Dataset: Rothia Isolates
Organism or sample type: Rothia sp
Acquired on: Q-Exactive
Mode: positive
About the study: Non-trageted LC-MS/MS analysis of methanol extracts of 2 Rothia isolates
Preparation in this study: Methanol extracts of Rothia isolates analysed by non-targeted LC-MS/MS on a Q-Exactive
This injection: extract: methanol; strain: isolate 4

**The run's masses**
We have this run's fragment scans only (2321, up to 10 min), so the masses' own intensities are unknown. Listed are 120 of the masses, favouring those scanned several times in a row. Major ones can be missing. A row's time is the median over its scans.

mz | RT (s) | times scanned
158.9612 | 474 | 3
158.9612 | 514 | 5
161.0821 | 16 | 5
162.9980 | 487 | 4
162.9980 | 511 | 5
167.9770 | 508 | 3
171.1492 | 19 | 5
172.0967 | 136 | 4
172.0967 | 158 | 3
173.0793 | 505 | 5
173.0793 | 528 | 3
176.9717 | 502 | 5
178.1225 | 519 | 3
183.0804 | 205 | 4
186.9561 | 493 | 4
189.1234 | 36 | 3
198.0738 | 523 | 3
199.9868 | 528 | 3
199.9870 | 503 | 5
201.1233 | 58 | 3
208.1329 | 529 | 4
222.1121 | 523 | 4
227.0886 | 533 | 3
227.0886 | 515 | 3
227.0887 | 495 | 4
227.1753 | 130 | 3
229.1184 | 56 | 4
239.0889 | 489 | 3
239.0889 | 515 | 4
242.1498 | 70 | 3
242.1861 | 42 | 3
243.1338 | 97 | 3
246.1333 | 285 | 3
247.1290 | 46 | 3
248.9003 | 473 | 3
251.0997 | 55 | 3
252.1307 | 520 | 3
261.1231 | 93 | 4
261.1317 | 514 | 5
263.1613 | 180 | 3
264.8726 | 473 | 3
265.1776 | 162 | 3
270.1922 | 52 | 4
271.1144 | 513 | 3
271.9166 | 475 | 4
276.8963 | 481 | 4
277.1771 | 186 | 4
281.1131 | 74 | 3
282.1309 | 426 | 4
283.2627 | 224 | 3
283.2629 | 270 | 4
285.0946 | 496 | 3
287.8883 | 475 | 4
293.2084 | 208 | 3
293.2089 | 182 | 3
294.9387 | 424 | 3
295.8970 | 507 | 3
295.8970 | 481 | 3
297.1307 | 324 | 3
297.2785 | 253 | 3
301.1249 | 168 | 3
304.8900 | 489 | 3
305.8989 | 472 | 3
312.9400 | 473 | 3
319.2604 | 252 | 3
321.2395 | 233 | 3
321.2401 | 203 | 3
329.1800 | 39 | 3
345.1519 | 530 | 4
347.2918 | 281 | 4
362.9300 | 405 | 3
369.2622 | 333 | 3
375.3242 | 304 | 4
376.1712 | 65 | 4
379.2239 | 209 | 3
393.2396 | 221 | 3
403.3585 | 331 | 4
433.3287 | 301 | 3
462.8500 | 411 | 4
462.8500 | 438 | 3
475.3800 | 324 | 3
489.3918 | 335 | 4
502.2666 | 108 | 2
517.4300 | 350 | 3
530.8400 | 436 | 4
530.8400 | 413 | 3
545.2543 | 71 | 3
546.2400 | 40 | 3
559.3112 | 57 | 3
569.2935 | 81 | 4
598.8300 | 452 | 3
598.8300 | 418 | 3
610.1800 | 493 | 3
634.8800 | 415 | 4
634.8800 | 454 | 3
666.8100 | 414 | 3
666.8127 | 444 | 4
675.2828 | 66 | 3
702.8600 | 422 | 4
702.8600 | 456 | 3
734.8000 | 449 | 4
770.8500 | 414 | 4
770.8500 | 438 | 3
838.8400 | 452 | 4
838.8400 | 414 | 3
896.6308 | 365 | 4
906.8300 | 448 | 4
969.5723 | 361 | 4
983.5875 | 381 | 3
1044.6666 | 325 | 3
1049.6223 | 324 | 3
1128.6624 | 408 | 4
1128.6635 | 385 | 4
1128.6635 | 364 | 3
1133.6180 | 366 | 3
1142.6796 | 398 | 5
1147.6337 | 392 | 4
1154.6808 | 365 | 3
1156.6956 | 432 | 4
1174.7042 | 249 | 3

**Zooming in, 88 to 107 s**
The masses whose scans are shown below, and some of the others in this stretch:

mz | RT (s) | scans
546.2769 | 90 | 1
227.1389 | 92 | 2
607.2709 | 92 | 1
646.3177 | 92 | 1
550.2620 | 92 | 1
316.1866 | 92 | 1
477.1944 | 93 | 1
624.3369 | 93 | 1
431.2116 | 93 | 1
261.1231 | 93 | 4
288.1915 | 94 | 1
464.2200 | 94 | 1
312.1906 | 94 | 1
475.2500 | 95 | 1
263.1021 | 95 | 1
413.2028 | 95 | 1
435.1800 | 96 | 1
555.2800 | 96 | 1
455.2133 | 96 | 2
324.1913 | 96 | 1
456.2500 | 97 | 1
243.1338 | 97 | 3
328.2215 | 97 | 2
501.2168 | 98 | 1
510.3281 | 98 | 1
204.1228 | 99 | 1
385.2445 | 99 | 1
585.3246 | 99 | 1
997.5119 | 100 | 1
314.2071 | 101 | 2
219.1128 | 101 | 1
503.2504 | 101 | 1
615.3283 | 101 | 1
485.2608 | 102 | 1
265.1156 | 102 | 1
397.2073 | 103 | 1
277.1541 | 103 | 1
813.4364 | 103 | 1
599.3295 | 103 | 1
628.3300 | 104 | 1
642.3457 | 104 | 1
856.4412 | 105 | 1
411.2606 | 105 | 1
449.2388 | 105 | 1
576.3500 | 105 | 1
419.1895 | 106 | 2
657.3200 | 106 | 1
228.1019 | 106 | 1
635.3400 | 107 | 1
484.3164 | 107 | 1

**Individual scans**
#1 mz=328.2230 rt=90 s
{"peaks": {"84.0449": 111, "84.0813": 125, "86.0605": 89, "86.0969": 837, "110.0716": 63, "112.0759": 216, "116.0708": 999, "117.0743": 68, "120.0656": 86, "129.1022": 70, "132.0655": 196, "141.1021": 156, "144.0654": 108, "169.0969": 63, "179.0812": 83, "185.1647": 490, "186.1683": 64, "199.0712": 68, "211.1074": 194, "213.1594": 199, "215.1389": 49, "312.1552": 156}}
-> Ion C16H30N3O4+, likely [M+H]+ of C16H29N3O4; structure open. Estimated probability 0.91. Likely class: Carboxylic acids and derivatives.
Structure candidates for C16H29N3O4 [M+H]+, most likely first:
- 0.25 Val-Leu-Pro, CC(C)CC(NC(=O)C(N)C(C)C)C(=O)N1CCCC1C(=O)O
- 0.10 Val-Ile-Pro, CCC(C)C(NC(=O)C(N)C(C)C)C(=O)N1CCCC1C(=O)O
- 0.65 none of these
Annotated peaks:
- 84.0449: C4H6NO+
- 84.0813: C5H10N+
- 86.0605: C4H8NO+
- 86.0969: C5H12N+
- 110.0716: C5H8N3+
- 112.0759: C6H10NO+
- 116.0708: C5H10NO2+
- 120.0656: C4H10NO3+
- 129.1022: C6H13N2O+ (C10H17NO3 lost)
- 132.0655: C5H10NO3+ (C11H20N2O lost)
- 141.1021: C7H13N2O+ (C9H17NO3 lost)
- 144.0654: C6H10NO3+ (C10H20N2O lost)
- 169.0969: C8H13N2O2+ (C8H17NO2 lost)
- 179.0812: C9H11N2O2+
- 185.1647: C10H21N2O+ (C6H9NO3 lost)
- 199.0712: C8H11N2O4+ (C8H19N lost)
- 211.1074: C10H15N2O3+ (C6H15NO lost)
- 213.1594: C11H21N2O2+ (C5H9NO2 lost)
- 215.1389: C10H19N2O3+ (C6H11NO lost)

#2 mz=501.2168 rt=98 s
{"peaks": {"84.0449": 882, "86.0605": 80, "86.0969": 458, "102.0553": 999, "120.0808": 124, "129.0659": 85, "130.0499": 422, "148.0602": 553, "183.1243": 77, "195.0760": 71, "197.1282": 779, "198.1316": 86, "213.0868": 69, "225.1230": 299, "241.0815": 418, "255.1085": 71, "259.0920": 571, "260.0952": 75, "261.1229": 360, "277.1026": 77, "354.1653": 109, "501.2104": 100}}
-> Ion C21H33N4O10+, likely [M+H]+ of C21H32N4O10; structure open. Estimated probability 0.86.
Structure candidates for C21H32N4O10 [M+H]+, most likely first:
- 0.13 CC(C)CC(NC(=O)C1CCC(=O)N1)C(=O)NC(CCC(=O)O)C(=O)NC(CCC(=O)O)C(=O)O (in silico)
- 0.05 CCC(C)C(NC(=O)C1CCC(=O)N1)C(=O)NC(CCC(=O)O)C(=O)NC(CCC(=O)O)C(=O)O (in silico)
- 0.82 none of these
Annotated peaks:
- 84.0449: C4H6NO+
- 86.0605: C4H8NO+
- 86.0969: C5H12N+
- 102.0553: C4H8NO2+
- 120.0808: C8H10N+
- 129.0659: C5H9N2O2+
- 130.0499: C5H8NO3+
- 148.0602: C5H10NO4+
- 183.1243: C8H15N4O+
- 195.0760: C9H11N2O3+
- 197.1282: C10H17N2O2+
- 213.0868: C9H13N2O4+
- 225.1230: C11H17N2O3+
- 241.0815: C10H13N2O5+
- 259.0920: C10H15N2O6+
- 261.1229: C14H17N2O3+
- 277.1026: C10H17N2O7+
- 354.1653: C16H24N3O6+ (C5H9NO4 lost)

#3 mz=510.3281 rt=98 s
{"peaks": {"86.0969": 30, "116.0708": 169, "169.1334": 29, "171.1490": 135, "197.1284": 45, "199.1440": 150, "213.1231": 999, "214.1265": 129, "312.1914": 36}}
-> Ion C25H44N5O6+, likely [M+H]+ of C25H43N5O6; structure open. Estimated probability 0.96. Likely class: Polypeptides.
Structure candidates for C25H43N5O6 [M+H]+, most likely first:
- 0.49 CC(C)C(N)C(=O)NC(C(=O)NC(C(=O)N1CCCC1C(=O)N1CCCC1C(=O)O)C(C)C)C(C)C
- 0.03 CC(C)C(N)C(=O)NC(C(=O)N1CCCC1C(=O)NC(C(=O)N1CCCC1C(=O)O)C(C)C)C(C)C
- 0.48 none of these
Annotated peaks:
- 116.0708: C5H10NO2+
- 171.1490: C9H19N2O+
- 197.1284: C10H17N2O2+
- 199.1440: C10H19N2O2+
- 213.1231: C10H17N2O3+

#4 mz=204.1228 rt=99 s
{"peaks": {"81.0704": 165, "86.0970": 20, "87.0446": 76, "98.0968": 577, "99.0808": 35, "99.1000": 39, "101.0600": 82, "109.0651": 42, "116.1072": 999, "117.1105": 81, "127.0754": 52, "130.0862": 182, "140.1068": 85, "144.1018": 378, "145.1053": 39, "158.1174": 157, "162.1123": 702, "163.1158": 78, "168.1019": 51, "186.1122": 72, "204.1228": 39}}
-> Ion formula C9H18NO4+; adduct and structure open. Estimated probability 1.00.
Annotated peaks:
- 81.0704: C6H9+ (C3H9NO4 lost)
- 87.0446: C4H7O2+ (C5H11NO2 lost)
- 98.0968: C6H12N+ (C3H6O4 lost)
- 101.0600: C5H9O2+ (C4H9NO2 lost)
- 109.0651: C7H9O+
- 116.1072: C6H14NO+ (C3H4O3 lost)
- 127.0754: C7H11O2+ (C2H7NO2 lost)
- 130.0862: C6H12NO2+ (C3H6O2 lost)
- 140.1068: C8H14NO+ (CH2O2 + H2O lost)
- 144.1018: C7H14NO2+ (C2H4O2 lost)
- 158.1174: C8H16NO2+ (CH2O2 lost)
- 162.1123: C7H16NO3+ (C2H2O lost)
- 168.1019: C9H14NO2+ (2 H2O lost)
- 186.1122: C9H16NO3+ (H2O lost)
- 204.1228: C9H18NO4+ precursor

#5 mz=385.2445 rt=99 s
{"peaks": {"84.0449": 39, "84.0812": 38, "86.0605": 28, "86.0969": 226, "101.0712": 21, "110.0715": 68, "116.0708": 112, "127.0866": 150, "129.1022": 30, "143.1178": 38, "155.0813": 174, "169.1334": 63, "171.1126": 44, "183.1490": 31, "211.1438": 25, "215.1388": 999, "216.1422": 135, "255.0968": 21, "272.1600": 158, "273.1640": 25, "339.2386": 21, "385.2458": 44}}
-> Ion C18H33N4O5+, likely [M+H]+ of C18H32N4O5; structure open. Estimated probability 0.96. Likely class: Polypeptides.
Structure candidates for C18H32N4O5 [M+H]+, most likely first:
- 0.11 CCC(C)C(N)C(=O)NCC(=O)N1CCCC1C(=O)NC(C(=O)O)C(C)C (in silico)
- 0.11 CC(C)CC(N)C(=O)NCC(=O)N1CCCC1C(=O)NC(C(=O)O)C(C)C (in silico)
- 0.78 none of these
Annotated peaks:
- 86.0969: C5H12N+
- 110.0715: C5H8N3+
- 116.0708: C5H10NO2+
- 127.0866: C6H11N2O+
- 155.0813: C7H11N2O2+
- 169.1334: C9H17N2O+
- 171.1126: C8H15N2O2+
- 215.1388: C10H19N2O3+ (C8H14N2O2 lost)
- 272.1600: C12H22N3O4+ (C6H11NO lost)
- 385.2458: C18H33N4O5+ precursor

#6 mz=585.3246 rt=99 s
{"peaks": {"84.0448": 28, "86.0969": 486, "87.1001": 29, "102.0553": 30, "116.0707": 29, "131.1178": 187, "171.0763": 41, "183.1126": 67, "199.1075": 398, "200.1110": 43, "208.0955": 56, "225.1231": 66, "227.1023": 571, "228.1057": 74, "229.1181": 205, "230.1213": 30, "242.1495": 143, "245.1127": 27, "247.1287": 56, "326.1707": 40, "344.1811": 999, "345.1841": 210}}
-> Ion C26H45N6O9+, likely [M+H]+ of C26H44N6O9; structure open. Estimated probability 0.95. Likely class: Carboxylic acids and derivatives.
Structure candidates for C26H44N6O9 [M+H]+, most likely first:
- 0.11 CC(C)CC(N)C(=O)NC(CCC(N)=O)C(=O)N1CCCC1C(=O)NC(CCC(=O)O)C(=O)NC(C(=O)O)C(C)C (in silico)
- 0.07 CCC(C)C(N)C(=O)NC(CCC(N)=O)C(=O)N1CCCC1C(=O)NC(CCC(=O)O)C(=O)NC(C(=O)O)C(C)C (in silico)
- 0.82 none of these
Annotated peaks:
- 86.0969: C5H12N+
- 131.1178: C6H15N2O+
- 171.0763: C7H11N2O3+
- 183.1126: C9H15N2O2+
- 199.1075: C9H15N2O3+
- 225.1231: C11H17N2O3+
- 227.1023: C10H15N2O4+
- 229.1181: C10H17N2O4+
- 242.1495: C11H20N3O3+
- 247.1287: C10H19N2O5+
- 326.1707: C15H24N3O5+
- 344.1811: C15H26N3O6+

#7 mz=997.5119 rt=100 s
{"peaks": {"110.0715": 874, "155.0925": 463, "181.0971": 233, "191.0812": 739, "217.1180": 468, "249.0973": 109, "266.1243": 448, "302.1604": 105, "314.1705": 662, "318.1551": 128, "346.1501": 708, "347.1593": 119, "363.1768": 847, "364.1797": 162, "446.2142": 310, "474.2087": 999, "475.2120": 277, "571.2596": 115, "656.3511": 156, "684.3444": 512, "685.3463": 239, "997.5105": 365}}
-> Best ion formula, uncertain: C46H69N12O13+. Estimated probability 0.57.
Annotated peaks:
- 110.0715: C5H8N3+
- 155.0925: C6H11N4O+
- 181.0971: C9H13N2O2+
- 191.0812: C10H11N2O2+
- 217.1180: C9H17N2O4+
- 314.1705: C14H24N3O5+
- 347.1593: C18H23N2O5+
- 997.5105: C46H69N12O13+ precursor

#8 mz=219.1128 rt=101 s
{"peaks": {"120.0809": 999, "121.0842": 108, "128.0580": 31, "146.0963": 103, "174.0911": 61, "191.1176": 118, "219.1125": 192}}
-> Ion formula C12H15N2O2+; adduct and structure open. Estimated probability 1.00.
Structure candidates for C12H14N2O2 [M+H]+, most likely first:
- 0.46 Cyclo(L-Phe-Ala), CC1NC(=O)C(Cc2ccccc2)NC1=O
- 0.54 none of these
Annotated peaks:
- 120.0809: C8H10N+ (C4H5NO2 lost)
- 146.0963: C10H12N+ (C2H3NO2 lost)
- 174.0911: C11H12NO+ (CH3NO lost)
- 191.1176: C11H15N2O+ (CO lost)
- 219.1125: C12H15N2O2+ precursor

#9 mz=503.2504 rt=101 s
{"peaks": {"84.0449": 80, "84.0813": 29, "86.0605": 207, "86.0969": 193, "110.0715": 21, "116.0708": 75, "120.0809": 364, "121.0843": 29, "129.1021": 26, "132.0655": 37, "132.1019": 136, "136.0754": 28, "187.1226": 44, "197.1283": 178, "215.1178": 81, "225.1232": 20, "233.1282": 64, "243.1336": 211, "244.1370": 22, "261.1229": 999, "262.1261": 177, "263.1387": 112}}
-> Small ions: 132.1019 C6H14NO2+, 120.0809 C8H10N+, 116.0708 C5H10NO2+, 86.0969 C5H12N+, 86.0605 C4H8NO+, 84.0449 C4H6NO+. Commonly read as 120.0809 (phenylalanine immonium), 86.0969 (leucine or isoleucine immonium), though other structures fit.

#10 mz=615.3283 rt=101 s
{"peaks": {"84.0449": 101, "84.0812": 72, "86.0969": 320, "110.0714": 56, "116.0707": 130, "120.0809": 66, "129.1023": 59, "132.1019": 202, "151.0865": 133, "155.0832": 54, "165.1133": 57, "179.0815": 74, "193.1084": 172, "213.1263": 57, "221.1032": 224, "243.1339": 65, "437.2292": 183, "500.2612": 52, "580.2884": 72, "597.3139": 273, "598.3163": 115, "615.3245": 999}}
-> Small ions: 165.1133 C8H13N4+, 151.0865 C8H11N2O+, 132.1019 C6H14NO2+, 129.1023 C6H13N2O+, 120.0809 C8H10N+, 116.0707 C5H10NO2+, 110.0714 C5H8N3+, 86.0969 C5H12N+, 84.0812 C5H10N+, 84.0449 C4H6NO+. Commonly read as 120.0809 (phenylalanine immonium), 110.0714 (histidine immonium), 86.0969 (leucine or isoleucine immonium), though other structures fit.

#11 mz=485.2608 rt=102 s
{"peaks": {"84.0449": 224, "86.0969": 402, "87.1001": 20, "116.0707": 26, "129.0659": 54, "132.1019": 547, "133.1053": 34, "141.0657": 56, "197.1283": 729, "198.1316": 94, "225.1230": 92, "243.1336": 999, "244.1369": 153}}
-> Best ion formula, uncertain: C22H37N4O8+. Estimated probability 0.90.
Annotated peaks:
- 84.0449: C4H6NO+
- 86.0969: C5H12N+
- 129.0659: C5H9N2O2+
- 132.1019: C6H14NO2+
- 141.0657: C6H9N2O2+
- 197.1283: C10H17N2O2+
- 225.1230: C11H17N2O3+
- 243.1336: C11H19N2O4+

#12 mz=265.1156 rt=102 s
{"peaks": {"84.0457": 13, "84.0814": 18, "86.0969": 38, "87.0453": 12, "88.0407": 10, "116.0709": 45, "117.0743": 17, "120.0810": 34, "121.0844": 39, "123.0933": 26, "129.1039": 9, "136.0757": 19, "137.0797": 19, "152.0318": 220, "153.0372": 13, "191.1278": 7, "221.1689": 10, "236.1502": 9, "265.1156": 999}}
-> Best ion formula, uncertain: C11H18N2NaO4+. Estimated probability 0.51.
Annotated peaks:
- 84.0814: C5H10N+ (C6H8NNaO4 lost)
- 86.0969: C5H12N+ (C6H6NNaO4 lost)
- 116.0709: C5H10NO2+ (C6H8NNaO2 lost)
- 120.0810: C8H10N+ (C3H8NNaO4 lost)
- 136.0757: C8H10NO+ (C3H8NNaO3 lost)
- 152.0318: C5H7NNaO3+ (C6H11NO lost)
- 265.1156: C11H18N2NaO4+ precursor

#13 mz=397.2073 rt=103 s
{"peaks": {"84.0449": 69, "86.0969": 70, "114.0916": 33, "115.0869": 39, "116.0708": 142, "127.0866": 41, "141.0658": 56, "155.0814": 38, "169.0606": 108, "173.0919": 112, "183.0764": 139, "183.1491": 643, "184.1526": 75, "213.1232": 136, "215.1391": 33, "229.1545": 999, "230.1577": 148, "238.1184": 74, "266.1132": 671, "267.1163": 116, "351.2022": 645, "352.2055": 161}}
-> Ion C18H29N4O6+, likely [M+H]+ of C18H28N4O6; structure open. Estimated probability 0.95. Likely class: Polypeptides.
Structure candidates for C18H28N4O6 [M+H]+, most likely first:
- 0.18 CCC(C)C(NC(=O)C1CCCN1C(=O)CNC(=O)C1CCC(=O)N1)C(=O)O (in silico)
- 0.05 CC(C)CC(NC(=O)C1CCCN1C(=O)CNC(=O)C1CCC(=O)N1)C(=O)O (in silico)
- 0.77 none of these
Annotated peaks:
- 84.0449: C4H6NO+
- 86.0969: C5H12N+
- 116.0708: C5H10NO2+
- 127.0866: C6H11N2O+
- 141.0658: C6H9N2O2+
- 169.0606: C7H9N2O3+
- 173.0919: C7H13N2O3+
- 183.0764: C8H11N2O3+
- 183.1491: C10H19N2O+
- 213.1232: C10H17N2O3+ (C8H12N2O3 lost)
- 229.1545: C11H21N2O3+ (C7H8N2O3 lost)
- 238.1184: C11H16N3O3+ (C7H13NO3 lost)
- 266.1132: C12H16N3O4+ (C6H13NO2 lost)
- 351.2022: C17H27N4O4+ (CH2O2 lost)

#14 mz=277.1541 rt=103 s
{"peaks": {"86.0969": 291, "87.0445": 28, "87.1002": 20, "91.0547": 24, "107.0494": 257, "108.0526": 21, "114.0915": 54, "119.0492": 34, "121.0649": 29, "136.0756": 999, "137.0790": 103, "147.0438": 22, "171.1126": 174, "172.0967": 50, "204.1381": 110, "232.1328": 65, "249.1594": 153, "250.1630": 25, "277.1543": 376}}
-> Putatively Cyclo(Tyr-Leu) (C15H20N2O3, [M+H]+): CC(C)CC1NC(=O)C(Cc2ccc(O)cc2)NC1=O Stereochemistry is not determined.
Annotated peaks:
- 86.0969: C5H12N+ (C10H9NO3 lost)
- 91.0547: C7H7+ (C8H14N2O3 lost)
- 107.0494: C7H7O+ (C8H14N2O2 lost)
- 114.0915: C6H12NO+ (C9H9NO2 lost)
- 119.0492: C8H7O+ (C7H14N2O2 lost)
- 121.0649: C8H9O+ (C7H12N2O2 lost)
- 136.0756: C8H10NO+ (C7H11NO2 lost)
- 147.0438: C9H7O2+ (C6H14N2O lost)
- 171.1126: C8H15N2O2+ (C7H6O lost)
- 204.1381: C13H18NO+ (C2H3NO2 lost)
- 232.1328: C14H18NO2+ (CH3NO lost)
- 249.1594: C14H21N2O2+ (CO lost)
- 277.1543: C15H21N2O3+ precursor

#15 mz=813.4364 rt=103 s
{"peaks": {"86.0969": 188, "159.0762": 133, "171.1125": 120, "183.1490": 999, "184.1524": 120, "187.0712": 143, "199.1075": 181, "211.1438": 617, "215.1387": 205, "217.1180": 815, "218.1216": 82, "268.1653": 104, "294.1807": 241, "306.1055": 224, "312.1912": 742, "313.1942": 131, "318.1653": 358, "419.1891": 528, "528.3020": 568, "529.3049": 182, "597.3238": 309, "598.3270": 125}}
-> Ion C36H61N8O13+, likely [M+H]+ of C36H60N8O13; structure open. Estimated probability 0.93.
Annotated peaks:
- 86.0969: C5H12N+
- 159.0762: C6H11N2O3+
- 171.1125: C8H15N2O2+
- 183.1490: C10H19N2O+
- 187.0712: C7H11N2O4+
- 199.1075: C9H15N2O3+
- 211.1438: C11H19N2O2+
- 215.1387: C10H19N2O3+
- 217.1180: C9H17N2O4+
- 268.1653: C13H22N3O3+
- 294.1807: C15H24N3O3+
- 312.1912: C15H26N3O4+
- 318.1653: C13H24N3O6+
- 419.1891: C15H27N6O8+

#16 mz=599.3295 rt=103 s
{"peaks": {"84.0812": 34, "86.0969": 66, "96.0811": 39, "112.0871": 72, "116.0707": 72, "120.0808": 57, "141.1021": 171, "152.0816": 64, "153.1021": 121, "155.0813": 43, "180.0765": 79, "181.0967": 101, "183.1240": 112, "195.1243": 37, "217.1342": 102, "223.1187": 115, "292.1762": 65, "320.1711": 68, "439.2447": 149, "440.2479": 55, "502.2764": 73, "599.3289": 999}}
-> Ion C29H43N8O6+, likely [M+H]+ of C29H42N8O6; structure open. Estimated probability 0.95.
Annotated peaks:
- 84.0812: C5H10N+
- 86.0969: C5H12N+
- 96.0811: C6H10N+
- 112.0871: C5H10N3+
- 116.0707: C5H10NO2+
- 120.0808: C8H10N+
- 141.1021: C7H13N2O+
- 152.0816: C7H10N3O+
- 153.1021: C8H13N2O+
- 155.0813: C7H11N2O2+
- 180.0765: C8H10N3O2+
- 181.0967: C9H13N2O2+
- 183.1240: C8H15N4O+
- 195.1243: C9H15N4O+
- 217.1342: C13H17N2O+
- 223.1187: C10H15N4O2+
- 320.1711: C15H22N5O3+
- 439.2447: C23H31N6O3+ (C6H12N2O3 lost)
- 502.2764: C24H36N7O5+ (C5H7NO lost)
- 599.3289: C29H43N8O6+ precursor

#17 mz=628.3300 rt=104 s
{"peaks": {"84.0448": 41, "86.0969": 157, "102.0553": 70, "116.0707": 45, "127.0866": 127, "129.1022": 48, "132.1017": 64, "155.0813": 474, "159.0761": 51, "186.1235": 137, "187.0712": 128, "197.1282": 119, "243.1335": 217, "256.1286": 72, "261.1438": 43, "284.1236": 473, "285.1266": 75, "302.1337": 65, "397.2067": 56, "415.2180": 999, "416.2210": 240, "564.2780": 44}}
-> Ion C27H46N7O10+, likely [M+H]+ of C27H45N7O10; structure open. Estimated probability 0.97.
Structure candidates for C27H45N7O10 [M+H]+, most likely first:
- 0.08 CCC(C)C(NC(=O)C(CCC(=O)O)NC(=O)CNC(=O)C1CCCN1C(=O)C(NC(=O)C(N)CC(N)=O)C(C)C)C(=O)O (in silico)
- 0.03 CC(C)CC(NC(=O)C(CCC(=O)O)NC(=O)CNC(=O)C1CCCN1C(=O)C(NC(=O)C(N)CC(N)=O)C(C)C)C(=O)O (in silico)
- 0.89 none of these
Annotated peaks:
- 84.0448: C4H6NO+
- 86.0969: C5H12N+
- 102.0553: C4H8NO2+
- 116.0707: C5H10NO2+
- 127.0866: C6H11N2O+
- 129.1022: C6H13N2O+
- 132.1017: C6H14NO2+
- 155.0813: C7H11N2O2+
- 159.0761: C6H11N2O3+
- 186.1235: C8H16N3O2+
- 187.0712: C7H11N2O4+
- 197.1282: C10H17N2O2+
- 243.1335: C11H19N2O4+
- 256.1286: C11H18N3O4+
- 261.1438: C11H21N2O5+
- 284.1236: C12H18N3O5+
- 302.1337: C12H20N3O6+
- 415.2180: C18H31N4O7+
- 564.2780: C25H38N7O8+

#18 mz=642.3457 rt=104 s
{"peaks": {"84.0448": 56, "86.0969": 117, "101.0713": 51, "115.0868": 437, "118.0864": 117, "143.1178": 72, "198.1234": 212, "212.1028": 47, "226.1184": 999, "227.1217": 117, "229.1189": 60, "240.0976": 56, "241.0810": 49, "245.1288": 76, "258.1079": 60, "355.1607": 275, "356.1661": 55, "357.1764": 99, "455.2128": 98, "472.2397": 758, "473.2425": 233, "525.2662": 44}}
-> Ion C28H48N7O10+, likely [M+H]+ of C28H47N7O10; structure open. Estimated probability 0.98. Likely class: Polypeptides.
Structure candidates for C28H47N7O10 [M+H]+, most likely first:
- 0.10 CCC(C)C(NC(=O)CN)C(=O)N1CCCC1C(=O)NC(CCC(N)=O)C(=O)NC(CCC(=O)O)C(=O)NC(C(=O)O)C(C)C (in silico)
- 0.90 none of these
Annotated peaks:
- 84.0448: C4H6NO+
- 86.0969: C5H12N+
- 101.0713: C4H9N2O+
- 115.0868: C5H11N2O+
- 118.0864: C5H12NO2+
- 143.1178: C7H15N2O+
- 198.1234: C9H16N3O2+
- 212.1028: C9H14N3O3+
- 226.1184: C10H16N3O3+
- 240.0976: C10H14N3O4+
- 241.0810: C10H13N2O5+
- 245.1288: C14H17N2O2+
- 258.1079: C10H16N3O5+
- 455.2128: C20H31N4O8+ (C8H17N3O2 lost)
- 472.2397: C20H34N5O8+ (C8H14N2O2 lost)
- 525.2662: C23H37N6O8+ (C5H11NO2 lost)

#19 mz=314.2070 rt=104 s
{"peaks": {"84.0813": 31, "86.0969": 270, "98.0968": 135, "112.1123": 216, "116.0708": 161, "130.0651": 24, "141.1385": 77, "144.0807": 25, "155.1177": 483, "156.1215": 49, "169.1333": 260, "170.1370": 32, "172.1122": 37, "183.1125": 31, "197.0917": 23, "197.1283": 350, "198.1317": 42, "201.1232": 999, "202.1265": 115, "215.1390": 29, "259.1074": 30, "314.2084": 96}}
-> Ion formula C15H28N3O4+; adduct and structure open. Estimated probability 0.99. Likely class: Carboxylic acids and derivatives.
Annotated peaks:
- 86.0969: C5H12N+
- 98.0968: C6H12N+
- 112.1123: C7H14N+
- 116.0708: C5H10NO2+ (C10H18N2O2 lost)
- 141.1385: C8H17N2+ (C7H11NO4 lost)
- 155.1177: C8H15N2O+ (C7H13NO3 lost)
- 169.1333: C9H17N2O+ (C6H11NO3 lost)
- 197.1283: C10H17N2O2+ (C5H11NO2 lost)
- 201.1232: C9H17N2O3+ (C6H11NO lost)
- 314.2084: C15H28N3O4+ precursor

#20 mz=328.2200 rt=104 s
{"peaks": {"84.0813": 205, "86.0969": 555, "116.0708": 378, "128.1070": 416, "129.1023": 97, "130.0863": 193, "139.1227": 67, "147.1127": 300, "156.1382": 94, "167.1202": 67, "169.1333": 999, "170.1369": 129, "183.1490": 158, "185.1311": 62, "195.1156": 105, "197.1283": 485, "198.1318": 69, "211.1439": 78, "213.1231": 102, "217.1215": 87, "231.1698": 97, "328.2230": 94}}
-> Small ions: 156.1382 C9H18NO+, 147.1127 C6H15N2O2+, 130.0863 C6H12NO2+, 129.1023 C6H13N2O+, 128.1070 C7H14NO+, 116.0708 C5H10NO2+, 86.0969 C5H12N+, 84.0813 C5H10N+. Commonly read as 86.0969 (leucine or isoleucine immonium), 84.0813 (lysine or pipecolate immonium), though other structures fit.

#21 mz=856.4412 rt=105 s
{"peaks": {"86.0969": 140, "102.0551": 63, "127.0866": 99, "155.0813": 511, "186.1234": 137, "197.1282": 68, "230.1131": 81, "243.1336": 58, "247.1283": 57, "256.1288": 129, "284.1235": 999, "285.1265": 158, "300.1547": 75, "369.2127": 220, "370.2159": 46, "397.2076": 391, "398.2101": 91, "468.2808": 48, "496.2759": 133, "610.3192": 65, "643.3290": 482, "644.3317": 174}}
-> Ion C37H62N9O14+, likely [M+H]+ of C37H61N9O14; structure open. Estimated probability 0.81. Likely class: Carboxylic acids and derivatives.
Structure candidates for C37H61N9O14 [M+H]+, most likely first:
- 0.07 CCC(C)C(NC(=O)C(CCC(=O)O)NC(=O)CNC(=O)C1CCCN1C(=O)C(NC(=O)C(N)CC(N)=O)C(C)C)C(=O)NC(C(=O)NC(CCC(=O)O)C(=O)O)C(C)C (in silico)
- 0.04 CC(C)CC(NC(=O)C(CCC(=O)O)NC(=O)CNC(=O)C1CCCN1C(=O)C(NC(=O)C(N)CC(N)=O)C(C)C)C(=O)NC(C(=O)NC(CCC(=O)O)C(=O)O)C(C)C (in silico)
- 0.89 none of these
Annotated peaks:
- 86.0969: C5H12N+
- 102.0551: C4H8NO2+
- 127.0866: C6H11N2O+
- 155.0813: C7H11N2O2+
- 186.1234: C8H16N3O2+
- 197.1282: C10H17N2O2+
- 230.1131: C9H16N3O4+
- 243.1336: C11H19N2O4+
- 247.1283: C10H19N2O5+
- 256.1288: C11H18N3O4+
- 284.1235: C12H18N3O5+
- 300.1547: C13H22N3O5+
- 643.3290: C28H47N6O11+

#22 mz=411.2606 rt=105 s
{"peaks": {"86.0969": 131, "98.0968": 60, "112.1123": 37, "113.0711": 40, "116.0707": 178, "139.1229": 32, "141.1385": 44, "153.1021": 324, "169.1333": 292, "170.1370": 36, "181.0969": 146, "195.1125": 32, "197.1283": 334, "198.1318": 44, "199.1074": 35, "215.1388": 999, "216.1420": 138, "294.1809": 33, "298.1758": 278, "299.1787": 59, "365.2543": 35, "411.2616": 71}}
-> Ion C20H35N4O5+, likely [M+H]+ of C20H34N4O5; structure open. Estimated probability 0.92.
Annotated peaks:
- 86.0969: C5H12N+
- 98.0968: C6H12N+
- 116.0707: C5H10NO2+
- 141.1385: C8H17N2+
- 153.1021: C8H13N2O+
- 169.1333: C9H17N2O+
- 181.0969: C9H13N2O2+
- 197.1283: C10H17N2O2+
- 215.1388: C10H19N2O3+ (C10H16N2O2 lost)
- 298.1758: C14H24N3O4+ (C6H11NO lost)
- 411.2616: C20H35N4O5+ precursor

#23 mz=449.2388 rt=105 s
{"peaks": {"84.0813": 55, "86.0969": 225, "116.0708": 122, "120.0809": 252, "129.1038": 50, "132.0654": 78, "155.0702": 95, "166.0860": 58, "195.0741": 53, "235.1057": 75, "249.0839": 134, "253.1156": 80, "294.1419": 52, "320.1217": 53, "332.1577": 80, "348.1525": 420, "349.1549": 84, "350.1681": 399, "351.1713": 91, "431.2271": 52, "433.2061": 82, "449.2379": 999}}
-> Small ions: 155.0702 C8H11O3+, 132.0654 C5H10NO3+, 120.0809 C8H10N+, 116.0708 C5H10NO2+, 86.0969 C5H12N+, 84.0813 C5H10N+. Commonly read as 120.0809 (phenylalanine immonium), 86.0969 (leucine or isoleucine immonium), though other structures fit.

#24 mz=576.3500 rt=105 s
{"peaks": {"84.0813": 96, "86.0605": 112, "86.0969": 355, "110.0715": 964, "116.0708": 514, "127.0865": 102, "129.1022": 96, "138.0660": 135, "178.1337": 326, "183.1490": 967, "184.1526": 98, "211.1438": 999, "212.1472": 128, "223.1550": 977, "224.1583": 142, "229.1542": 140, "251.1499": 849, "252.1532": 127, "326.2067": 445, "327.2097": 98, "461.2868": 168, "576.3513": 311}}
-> Ion C28H46N7O6+, likely [M+H]+ of C28H45N7O6; structure open. Estimated probability 0.97. Likely class: Polypeptides.
Structure candidates for C28H45N7O6 [M+H]+, most likely first:
- 0.13 CC(C)CC(NC(=O)C1CCCN1C(=O)C(CC(C)C)NC(=O)C(N)Cc1cnc[nH]1)C(=O)N1CCCC1C(=O)O
- 0.04 CCC(C)C(NC(=O)C1CCCN1C(=O)C(NC(=O)C(N)Cc1cnc[nH]1)C(C)CC)C(=O)N1CCCC1C(=O)O (in silico)
- 0.03 CCC(C)C(NC(=O)C(N)Cc1cnc[nH]1)C(=O)N1CCCC1C(=O)NC(CC(C)C)C(=O)N1CCCC1C(=O)O (in silico)
- 0.80 none of these
Annotated peaks:
- 84.0813: C5H10N+
- 86.0605: C4H8NO+
- 86.0969: C5H12N+
- 110.0715: C5H8N3+
- 116.0708: C5H10NO2+
- 127.0865: C6H11N2O+
- 129.1022: C6H13N2O+
- 138.0660: C6H8N3O+
- 178.1337: C10H16N3+
- 183.1490: C10H19N2O+
- 211.1438: C11H19N2O2+
- 223.1550: C11H19N4O+
- 229.1542: C11H21N2O3+
- 326.2067: C16H28N3O4+
- 461.2868: C23H37N6O4+ (C5H9NO2 lost)
- 576.3513: C28H46N7O6+ precursor

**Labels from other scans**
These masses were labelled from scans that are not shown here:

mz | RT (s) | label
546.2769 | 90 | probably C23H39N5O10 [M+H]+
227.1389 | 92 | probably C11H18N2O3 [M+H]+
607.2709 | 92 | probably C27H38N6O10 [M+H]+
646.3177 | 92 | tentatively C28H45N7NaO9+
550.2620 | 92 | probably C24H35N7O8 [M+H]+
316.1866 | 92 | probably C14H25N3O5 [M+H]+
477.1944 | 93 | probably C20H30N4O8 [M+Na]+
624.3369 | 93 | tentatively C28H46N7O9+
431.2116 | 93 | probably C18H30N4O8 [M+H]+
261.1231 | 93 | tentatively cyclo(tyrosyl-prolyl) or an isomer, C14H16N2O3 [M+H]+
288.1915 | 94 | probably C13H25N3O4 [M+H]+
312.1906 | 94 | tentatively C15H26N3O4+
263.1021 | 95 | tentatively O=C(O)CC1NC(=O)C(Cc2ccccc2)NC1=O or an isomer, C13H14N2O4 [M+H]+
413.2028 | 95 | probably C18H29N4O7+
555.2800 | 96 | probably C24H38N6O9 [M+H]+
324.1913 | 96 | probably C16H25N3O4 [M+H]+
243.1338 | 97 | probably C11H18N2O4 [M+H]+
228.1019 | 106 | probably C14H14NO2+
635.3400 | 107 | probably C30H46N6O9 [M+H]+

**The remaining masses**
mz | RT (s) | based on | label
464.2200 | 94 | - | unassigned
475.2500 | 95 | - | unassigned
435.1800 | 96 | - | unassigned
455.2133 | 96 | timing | probably [M+H]+ of the molecule that gives 477.1944 (C20H30N4O8)
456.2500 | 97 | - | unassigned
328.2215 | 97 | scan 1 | probably C16H29N3O4 [M+H]+
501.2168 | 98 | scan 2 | probably C21H32N4O10 [M+H]+
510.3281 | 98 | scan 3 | probably C25H43N5O6 [M+H]+
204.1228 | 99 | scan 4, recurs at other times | C9H18NO4+ (perhaps background, or a peak's tail)
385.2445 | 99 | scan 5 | probably C18H32N4O5 [M+H]+
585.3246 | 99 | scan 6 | probably C26H44N6O9 [M+H]+
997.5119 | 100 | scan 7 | tentatively C46H69N12O13+
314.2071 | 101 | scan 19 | C15H28N3O4+
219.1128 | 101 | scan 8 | C12H15N2O2+
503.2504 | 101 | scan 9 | unassigned
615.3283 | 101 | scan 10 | unassigned
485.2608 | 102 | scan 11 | tentatively C22H37N4O8+
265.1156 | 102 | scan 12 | tentatively C11H18N2NaO4+
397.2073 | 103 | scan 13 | probably C18H28N4O6 [M+H]+
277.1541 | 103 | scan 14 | putatively Cyclo(Tyr-Leu) or an isomer, C15H20N2O3 [M+H]+
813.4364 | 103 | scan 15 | probably C36H60N8O13 [M+H]+
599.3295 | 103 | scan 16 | probably C29H42N8O6 [M+H]+
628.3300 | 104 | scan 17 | probably C27H45N7O10 [M+H]+
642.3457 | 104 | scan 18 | probably C28H47N7O10 [M+H]+
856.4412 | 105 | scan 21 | probably C37H61N9O14 [M+H]+
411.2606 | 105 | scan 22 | probably C20H34N4O5 [M+H]+
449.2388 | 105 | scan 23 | unassigned
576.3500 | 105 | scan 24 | probably C28H45N7O6 [M+H]+
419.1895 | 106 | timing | probably [M+Na]+ of the molecule that gives 397.2073 (C18H28N4O6)
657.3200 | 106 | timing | probably [M+Na]+ of the molecule that gives 635.3400 (C30H46N6O9)
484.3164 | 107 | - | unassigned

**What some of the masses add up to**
- At 93 s, 2 masses probably come from one molecule, C20H30N4O8: 477.1944 [M+Na]+ and 455.2133 [M+H]+.
- At 103 s, 2 masses probably come from one molecule, C18H28N4O6: 397.2073 [M+H]+ and 419.1895 [M+Na]+.
- At 107 s, 2 masses probably come from one molecule, C30H46N6O9: 635.3400 [M+H]+ and 657.3200 [M+Na]+.